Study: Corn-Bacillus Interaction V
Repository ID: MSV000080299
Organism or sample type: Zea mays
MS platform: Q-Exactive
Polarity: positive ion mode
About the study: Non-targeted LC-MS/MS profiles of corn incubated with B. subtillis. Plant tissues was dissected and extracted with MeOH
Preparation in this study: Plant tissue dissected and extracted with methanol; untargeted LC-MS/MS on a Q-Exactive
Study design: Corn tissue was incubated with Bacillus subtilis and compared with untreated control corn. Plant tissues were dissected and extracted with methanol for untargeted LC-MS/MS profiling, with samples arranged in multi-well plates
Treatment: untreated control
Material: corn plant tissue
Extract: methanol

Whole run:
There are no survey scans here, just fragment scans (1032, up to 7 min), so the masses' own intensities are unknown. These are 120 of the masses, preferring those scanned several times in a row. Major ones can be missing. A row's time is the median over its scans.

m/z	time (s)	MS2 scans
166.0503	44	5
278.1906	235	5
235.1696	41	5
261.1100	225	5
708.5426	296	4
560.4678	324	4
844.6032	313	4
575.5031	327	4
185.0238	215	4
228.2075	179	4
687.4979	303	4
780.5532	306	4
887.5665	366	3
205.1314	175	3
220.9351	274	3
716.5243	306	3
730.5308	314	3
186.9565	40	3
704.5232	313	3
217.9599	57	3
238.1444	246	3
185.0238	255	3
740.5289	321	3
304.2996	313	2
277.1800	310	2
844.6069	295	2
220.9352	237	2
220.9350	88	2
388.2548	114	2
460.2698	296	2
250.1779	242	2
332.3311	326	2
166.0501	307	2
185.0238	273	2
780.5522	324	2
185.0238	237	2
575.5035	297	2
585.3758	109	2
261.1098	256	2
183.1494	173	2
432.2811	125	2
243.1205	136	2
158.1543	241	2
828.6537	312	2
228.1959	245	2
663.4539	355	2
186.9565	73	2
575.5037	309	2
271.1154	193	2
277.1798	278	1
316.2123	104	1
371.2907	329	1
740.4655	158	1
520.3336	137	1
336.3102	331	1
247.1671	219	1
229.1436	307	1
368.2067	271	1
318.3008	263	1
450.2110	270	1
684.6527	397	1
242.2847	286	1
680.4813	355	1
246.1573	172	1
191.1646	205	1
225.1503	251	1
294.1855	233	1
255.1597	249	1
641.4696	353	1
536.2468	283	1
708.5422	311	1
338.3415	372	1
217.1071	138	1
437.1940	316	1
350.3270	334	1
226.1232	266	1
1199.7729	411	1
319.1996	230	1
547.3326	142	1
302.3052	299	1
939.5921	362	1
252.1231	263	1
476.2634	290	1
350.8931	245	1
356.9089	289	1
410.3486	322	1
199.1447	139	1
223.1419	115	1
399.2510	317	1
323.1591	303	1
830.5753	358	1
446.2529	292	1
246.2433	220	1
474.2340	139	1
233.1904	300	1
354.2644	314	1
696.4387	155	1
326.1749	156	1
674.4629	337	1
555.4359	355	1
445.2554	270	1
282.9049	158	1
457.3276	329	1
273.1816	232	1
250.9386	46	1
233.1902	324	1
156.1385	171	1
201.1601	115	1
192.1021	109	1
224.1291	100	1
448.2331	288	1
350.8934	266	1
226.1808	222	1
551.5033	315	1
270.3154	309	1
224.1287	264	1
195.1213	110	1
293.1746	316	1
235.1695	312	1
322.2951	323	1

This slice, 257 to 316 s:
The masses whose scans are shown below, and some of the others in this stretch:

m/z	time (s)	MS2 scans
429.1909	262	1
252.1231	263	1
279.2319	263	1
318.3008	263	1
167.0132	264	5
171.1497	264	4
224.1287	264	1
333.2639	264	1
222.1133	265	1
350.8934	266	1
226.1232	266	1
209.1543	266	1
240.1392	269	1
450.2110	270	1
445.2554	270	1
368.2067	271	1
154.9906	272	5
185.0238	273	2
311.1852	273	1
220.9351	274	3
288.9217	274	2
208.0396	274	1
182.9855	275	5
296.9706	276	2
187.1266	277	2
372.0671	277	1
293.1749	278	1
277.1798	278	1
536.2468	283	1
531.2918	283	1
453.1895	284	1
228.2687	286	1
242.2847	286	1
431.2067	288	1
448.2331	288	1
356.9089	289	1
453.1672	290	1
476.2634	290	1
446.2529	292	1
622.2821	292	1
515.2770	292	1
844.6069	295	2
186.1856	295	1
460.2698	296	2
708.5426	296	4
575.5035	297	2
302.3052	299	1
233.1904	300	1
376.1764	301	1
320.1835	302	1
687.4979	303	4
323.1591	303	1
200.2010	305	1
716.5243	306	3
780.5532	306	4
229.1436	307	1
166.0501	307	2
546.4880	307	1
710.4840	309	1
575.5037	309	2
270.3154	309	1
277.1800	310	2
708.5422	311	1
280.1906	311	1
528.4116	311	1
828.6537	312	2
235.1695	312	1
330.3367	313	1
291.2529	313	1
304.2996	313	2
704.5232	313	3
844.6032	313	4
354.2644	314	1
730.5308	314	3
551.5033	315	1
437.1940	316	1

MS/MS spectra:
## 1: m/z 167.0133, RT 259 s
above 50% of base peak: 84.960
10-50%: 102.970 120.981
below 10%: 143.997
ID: Likely inorganic or metal-containing ion. Estimated probability 0.80.

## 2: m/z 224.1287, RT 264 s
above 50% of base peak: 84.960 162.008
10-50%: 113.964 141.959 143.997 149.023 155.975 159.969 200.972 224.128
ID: Tentative composition C12H18NO3+. The call may need more than this one scan. Some main peaks are unassigned, so the spectrum may be mixed.

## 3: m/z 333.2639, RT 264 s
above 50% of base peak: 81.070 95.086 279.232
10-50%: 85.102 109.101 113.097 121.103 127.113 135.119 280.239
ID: C18H37O5+; most likely C18H36O5 as [M+H]+. No structure assigned. Estimated probability 0.93. Class: Fatty Acyls. This scan alone may not settle the call.
Peak assignments:
- 279.232: C18H31O2+ (loss of 3 H2O)
- 109.101: C8H13+
- 95.086: C7H11+
- 85.102: C6H13+
- 81.070: C6H9+

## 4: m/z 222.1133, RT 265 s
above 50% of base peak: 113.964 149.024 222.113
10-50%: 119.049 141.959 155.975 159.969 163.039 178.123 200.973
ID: Composition C12H16NO3+; not identified further. This scan alone may not settle the call.

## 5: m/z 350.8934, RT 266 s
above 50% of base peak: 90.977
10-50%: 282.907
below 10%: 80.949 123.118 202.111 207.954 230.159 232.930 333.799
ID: Likely inorganic or metal-containing ion. Estimated probability 0.80.

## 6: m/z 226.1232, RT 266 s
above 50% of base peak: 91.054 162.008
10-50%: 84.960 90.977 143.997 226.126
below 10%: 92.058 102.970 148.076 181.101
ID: Tentative composition C15H16NO+. Some main peaks are unassigned, so the spectrum may be mixed.

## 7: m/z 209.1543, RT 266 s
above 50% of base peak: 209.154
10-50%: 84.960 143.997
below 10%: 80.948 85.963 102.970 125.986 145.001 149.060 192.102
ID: Tentative composition C13H21O2+. The call may need more than this one scan.

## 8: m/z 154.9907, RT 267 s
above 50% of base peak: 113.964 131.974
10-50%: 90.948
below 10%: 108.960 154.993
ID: Likely inorganic or metal-containing ion. Estimated probability 0.80.

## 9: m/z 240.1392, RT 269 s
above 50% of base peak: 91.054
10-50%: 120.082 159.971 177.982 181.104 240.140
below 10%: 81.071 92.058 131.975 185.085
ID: C16H18NO+; most likely C16H17NO as [M+H]+. No structure assigned. This scan alone may not settle the call. Estimated probability 0.76.
Peak assignments:
- 240.140: C16H18NO+ (precursor)
- 120.082: C8H10N+ (loss of C8H8O)
- 91.054: C7H7+ (loss of C9H11NO)
- 81.071: C6H9+ (loss of C10H9NO)

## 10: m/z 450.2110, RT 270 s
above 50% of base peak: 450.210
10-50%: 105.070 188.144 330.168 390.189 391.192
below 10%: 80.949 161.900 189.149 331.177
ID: Neutral losses: C2H4O2 to 390.189. Formula: undetermined. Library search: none.

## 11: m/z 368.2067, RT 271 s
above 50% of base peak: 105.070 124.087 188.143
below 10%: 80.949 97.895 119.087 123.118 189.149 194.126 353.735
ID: Tentative composition C19H30NO6+. This scan alone may not settle the call. Estimated probability 0.80.
Peak assignments:
- 188.143: C13H18N+ (loss of C6H12O6)
- 119.087: C9H11+
- 105.070: C8H9+

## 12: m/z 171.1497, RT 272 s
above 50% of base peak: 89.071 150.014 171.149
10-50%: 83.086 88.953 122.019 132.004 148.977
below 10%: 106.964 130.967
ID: Tentative composition C9H19N2O+. The call may need more than this one scan. Some main peaks are unassigned, so the spectrum may be mixed.

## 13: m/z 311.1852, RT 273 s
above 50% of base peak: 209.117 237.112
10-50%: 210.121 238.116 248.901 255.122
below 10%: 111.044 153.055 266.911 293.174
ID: Tentative composition C17H27O5+. Estimated probability 0.58.
Peak assignments:
- 293.174: C17H25O4+ (loss of H2O)
- 255.122: C13H19O5+ (loss of C4H8)
- 237.112: C13H17O4+ (loss of C4H10O)
- 209.117: C12H17O3+ (loss of C5H10O2)
- 153.055: C8H9O3+ (loss of C9H18O2)
- 111.044: C6H7O2+

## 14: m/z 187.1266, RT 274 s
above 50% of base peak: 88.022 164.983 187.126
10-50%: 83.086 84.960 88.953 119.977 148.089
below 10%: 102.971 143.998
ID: Tentative composition C9H19N2S+.

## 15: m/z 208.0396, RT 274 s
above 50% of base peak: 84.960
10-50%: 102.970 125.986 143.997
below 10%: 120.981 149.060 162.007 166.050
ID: Likely calcium adduct ion: CaC7H10N3O2+. Estimated probability 0.80.

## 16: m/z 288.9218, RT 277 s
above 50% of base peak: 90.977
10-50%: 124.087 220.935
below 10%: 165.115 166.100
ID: Likely inorganic or metal-containing ion. Estimated probability 0.80.

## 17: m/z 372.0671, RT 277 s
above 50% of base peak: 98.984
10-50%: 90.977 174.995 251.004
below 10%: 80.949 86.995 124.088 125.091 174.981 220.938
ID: Likely inorganic or metal-containing ion. Estimated probability 0.80.

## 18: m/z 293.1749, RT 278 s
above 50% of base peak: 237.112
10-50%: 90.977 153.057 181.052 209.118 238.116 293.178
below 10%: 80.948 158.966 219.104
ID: Tentative composition C17H25O4+. Estimated probability 0.62.
Peak assignments:
- 293.178: C17H25O4+ (precursor)
- 237.112: C13H17O4+ (loss of C4H8)
- 209.118: C12H17O3+ (loss of C5H8O)

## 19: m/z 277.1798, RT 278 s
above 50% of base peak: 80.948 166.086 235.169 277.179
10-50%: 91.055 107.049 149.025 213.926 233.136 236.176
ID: Composition C17H25O3+; not identified further. This scan alone may not settle the call. Some main peaks are unassigned, so the spectrum may be mixed.

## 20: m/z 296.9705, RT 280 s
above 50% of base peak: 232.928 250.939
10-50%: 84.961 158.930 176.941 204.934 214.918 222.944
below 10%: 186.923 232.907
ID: Likely inorganic or metal-containing ion. Estimated probability 0.80.

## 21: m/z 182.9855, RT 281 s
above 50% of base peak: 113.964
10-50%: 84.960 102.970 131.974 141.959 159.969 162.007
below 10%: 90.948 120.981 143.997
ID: Likely inorganic or metal-containing ion. Estimated probability 0.80.

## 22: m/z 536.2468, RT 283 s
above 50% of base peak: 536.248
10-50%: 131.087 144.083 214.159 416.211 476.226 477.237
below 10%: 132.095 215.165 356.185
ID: Neutral losses: C2H4O2 to 476.226, C6H12O6 to 356.185. Formula: undetermined. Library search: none.

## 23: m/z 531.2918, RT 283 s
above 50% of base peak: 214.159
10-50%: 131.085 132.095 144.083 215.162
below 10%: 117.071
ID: Formula: undetermined. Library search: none.

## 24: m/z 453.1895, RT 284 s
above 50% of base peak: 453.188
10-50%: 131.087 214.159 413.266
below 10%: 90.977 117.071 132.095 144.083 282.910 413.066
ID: Composition C24H30NaO7+; not identified further. This ion alone may not settle the call.

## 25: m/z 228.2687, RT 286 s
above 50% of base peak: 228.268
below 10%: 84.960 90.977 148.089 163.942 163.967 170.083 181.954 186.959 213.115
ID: Tentative composition C15H34N+.

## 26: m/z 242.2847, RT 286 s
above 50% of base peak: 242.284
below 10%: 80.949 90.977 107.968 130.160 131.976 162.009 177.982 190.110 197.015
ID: Tentative composition C16H36N+. This scan alone may not settle the call.

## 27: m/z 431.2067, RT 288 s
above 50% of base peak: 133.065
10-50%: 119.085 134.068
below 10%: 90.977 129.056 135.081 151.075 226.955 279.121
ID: Tentative composition C24H31O7+. Estimated probability 0.58.
Peak assignments:
- 279.121: C15H19O5+ (loss of C9H12O2)
- 151.075: C9H11O2+
- 135.081: C9H11O+
- 133.065: C9H9O+
- 119.085: C9H11+

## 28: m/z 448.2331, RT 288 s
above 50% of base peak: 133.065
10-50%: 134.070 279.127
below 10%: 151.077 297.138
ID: C24H34NO7+; most likely C24H30O7 as [M+NH4]+. No structure assigned. This scan alone may not settle the call. Estimated probability 0.72.
Peak assignments:
- 133.065: C9H9O+

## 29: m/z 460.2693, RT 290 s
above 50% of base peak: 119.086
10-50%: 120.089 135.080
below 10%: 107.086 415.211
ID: Tentative composition C26H38NO6+. This scan alone may not settle the call. Estimated probability 0.76.
Peak assignments:
- 415.211: C24H31O6+ (loss of C2H7N)
- 135.080: C9H11O+
- 119.086: C9H11+
- 107.086: C8H11+

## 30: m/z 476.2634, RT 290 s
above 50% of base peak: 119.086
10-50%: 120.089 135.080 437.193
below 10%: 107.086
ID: Formula: undetermined. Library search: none.

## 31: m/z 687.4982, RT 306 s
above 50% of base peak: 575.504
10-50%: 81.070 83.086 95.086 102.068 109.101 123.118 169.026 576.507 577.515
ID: C38H72O8P+; most likely C38H71O8P as [M+H]+. No structure assigned. Estimated probability 0.84. Class: Glycerophospholipids.
Possible structures for C38H71O8P [M+H]+ (probability):
- CCCCCC=CCC=CCCCCCCCC(=O)OC(COC(=O)CCCCCCCCCCCCCCC)COP(=O)(O)OC (0.21)
- CCCCCCCC=CCCCCCCCC(=O)OCC(COP(=O)(O)OC)OC(=O)CCCCCCCC=CCCCCCCC (0.05)
- not listed (0.74)
Peak assignments:
- 575.504: C37H67O4+ (loss of CH5O4P)
- 169.026: C4H10O5P+
- 109.101: C8H13+
- 95.086: C7H11+
- 83.086: C6H11+
- 81.070: C6H9+

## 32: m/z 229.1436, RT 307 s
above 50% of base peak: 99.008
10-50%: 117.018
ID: C12H21O4+; most likely C12H20O4 as [M+H]+. No structure assigned. Estimated probability 0.97. Class: Fatty Acyls.
Peak assignments:
- 117.018: C4H5O4+ (loss of C8H16)
- 99.008: C4H3O3+ (loss of C8H18O)

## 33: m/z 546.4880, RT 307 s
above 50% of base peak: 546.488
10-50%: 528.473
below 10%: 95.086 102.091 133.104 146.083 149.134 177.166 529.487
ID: Tentative composition C35H64NO3+.

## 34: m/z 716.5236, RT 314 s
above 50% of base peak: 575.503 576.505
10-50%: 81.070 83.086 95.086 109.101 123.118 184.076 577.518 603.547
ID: Composition C39H75NO8P+; not identified further. Estimated probability 1.00. Class: Glycerophospholipids.
Peak assignments:
- 577.518: C37H69O4+ (loss of C2H6NO4P)
- 575.503: C37H67O4+ (loss of C2H8NO4P)
- 184.076: C12H10NO+
- 109.101: C8H13+
- 95.086: C7H11+
- 83.086: C6H11+
- 81.070: C6H9+

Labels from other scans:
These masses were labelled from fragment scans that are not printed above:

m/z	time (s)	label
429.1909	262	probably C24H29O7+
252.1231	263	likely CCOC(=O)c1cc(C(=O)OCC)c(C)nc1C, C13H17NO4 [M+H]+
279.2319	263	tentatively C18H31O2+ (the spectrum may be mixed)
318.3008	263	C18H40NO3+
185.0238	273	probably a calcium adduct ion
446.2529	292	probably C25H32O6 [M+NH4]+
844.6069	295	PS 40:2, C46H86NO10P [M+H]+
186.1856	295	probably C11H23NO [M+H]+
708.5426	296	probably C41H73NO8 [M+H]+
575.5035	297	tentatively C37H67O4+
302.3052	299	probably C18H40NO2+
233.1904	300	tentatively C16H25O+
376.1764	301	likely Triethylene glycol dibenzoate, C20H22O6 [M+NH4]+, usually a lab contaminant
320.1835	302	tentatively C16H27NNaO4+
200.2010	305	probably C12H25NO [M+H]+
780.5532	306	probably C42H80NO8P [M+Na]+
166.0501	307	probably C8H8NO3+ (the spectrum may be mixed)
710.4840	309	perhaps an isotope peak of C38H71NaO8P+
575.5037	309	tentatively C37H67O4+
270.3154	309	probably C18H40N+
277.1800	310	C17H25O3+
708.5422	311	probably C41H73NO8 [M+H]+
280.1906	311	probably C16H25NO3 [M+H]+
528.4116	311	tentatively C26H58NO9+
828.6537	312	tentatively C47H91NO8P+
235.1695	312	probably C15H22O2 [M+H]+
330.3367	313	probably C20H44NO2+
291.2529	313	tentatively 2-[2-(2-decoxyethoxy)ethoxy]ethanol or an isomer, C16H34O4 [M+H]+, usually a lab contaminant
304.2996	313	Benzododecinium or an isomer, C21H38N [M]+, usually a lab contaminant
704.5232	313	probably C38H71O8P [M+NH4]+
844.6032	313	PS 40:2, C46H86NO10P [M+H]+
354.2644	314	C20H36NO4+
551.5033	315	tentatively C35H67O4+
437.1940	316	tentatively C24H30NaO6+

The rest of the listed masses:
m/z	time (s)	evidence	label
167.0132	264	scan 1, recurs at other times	probably an inorganic or metal-containing ion (perhaps background, or a peak's tail)
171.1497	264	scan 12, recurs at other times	tentatively C9H19N2O+ (the spectrum may be mixed) (perhaps background, or a peak's tail)
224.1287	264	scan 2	tentatively C12H18NO3+ (the spectrum may be mixed)
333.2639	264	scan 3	probably C18H36O5 [M+H]+
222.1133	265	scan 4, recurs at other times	probably C12H16NO3+ (perhaps background, or a peak's tail)
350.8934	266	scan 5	probably an inorganic or metal-containing ion
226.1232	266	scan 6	tentatively C15H16NO+ (the spectrum may be mixed)
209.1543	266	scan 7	tentatively C13H21O2+
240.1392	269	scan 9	probably C16H17NO [M+H]+
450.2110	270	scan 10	unlabelled
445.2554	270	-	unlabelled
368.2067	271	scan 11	tentatively C19H30NO6+
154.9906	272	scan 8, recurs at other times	probably an inorganic or metal-containing ion (perhaps background, or a peak's tail)
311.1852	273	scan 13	tentatively C17H27O5+
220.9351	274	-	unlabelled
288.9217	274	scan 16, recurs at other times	probably an inorganic or metal-containing ion (perhaps background, or a peak's tail)
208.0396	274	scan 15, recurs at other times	probably a calcium adduct ion (perhaps background, or a peak's tail)
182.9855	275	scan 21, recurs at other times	probably an inorganic or metal-containing ion (perhaps background, or a peak's tail)
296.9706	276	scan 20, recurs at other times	probably an inorganic or metal-containing ion (perhaps background, or a peak's tail)
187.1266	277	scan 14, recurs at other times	tentatively C9H19N2S+ (perhaps background, or a peak's tail)
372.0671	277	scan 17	probably an inorganic or metal-containing ion
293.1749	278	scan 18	tentatively C17H25O4+
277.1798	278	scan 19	probably C17H25O3+ (the spectrum may be mixed)
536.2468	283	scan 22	unlabelled
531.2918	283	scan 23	unlabelled
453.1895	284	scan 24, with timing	probably [M+Na]+ of the molecule that gives 448.2331 (C24H30O7)
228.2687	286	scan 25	tentatively C15H34N+
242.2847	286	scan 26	tentatively C16H36N+
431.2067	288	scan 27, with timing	probably [M+H]+ of the molecule that gives 448.2331 (C24H30O7)
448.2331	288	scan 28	probably C24H30O7 [M+NH4]+
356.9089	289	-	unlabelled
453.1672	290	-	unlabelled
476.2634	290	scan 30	unlabelled
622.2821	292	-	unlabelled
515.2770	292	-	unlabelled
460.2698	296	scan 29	tentatively C26H38NO6+
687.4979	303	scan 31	probably C38H71O8P [M+H]+
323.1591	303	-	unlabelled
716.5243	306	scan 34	C39H75NO8P+
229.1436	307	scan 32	probably C12H20O4 [M+H]+
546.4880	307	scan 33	tentatively C35H64NO3+
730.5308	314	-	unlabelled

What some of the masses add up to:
- At 288 s, 3 masses probably come from one molecule, C24H30O7: 448.2331 [M+NH4]+, 431.2067 [M+H]+ and 453.1895 [M+Na]+.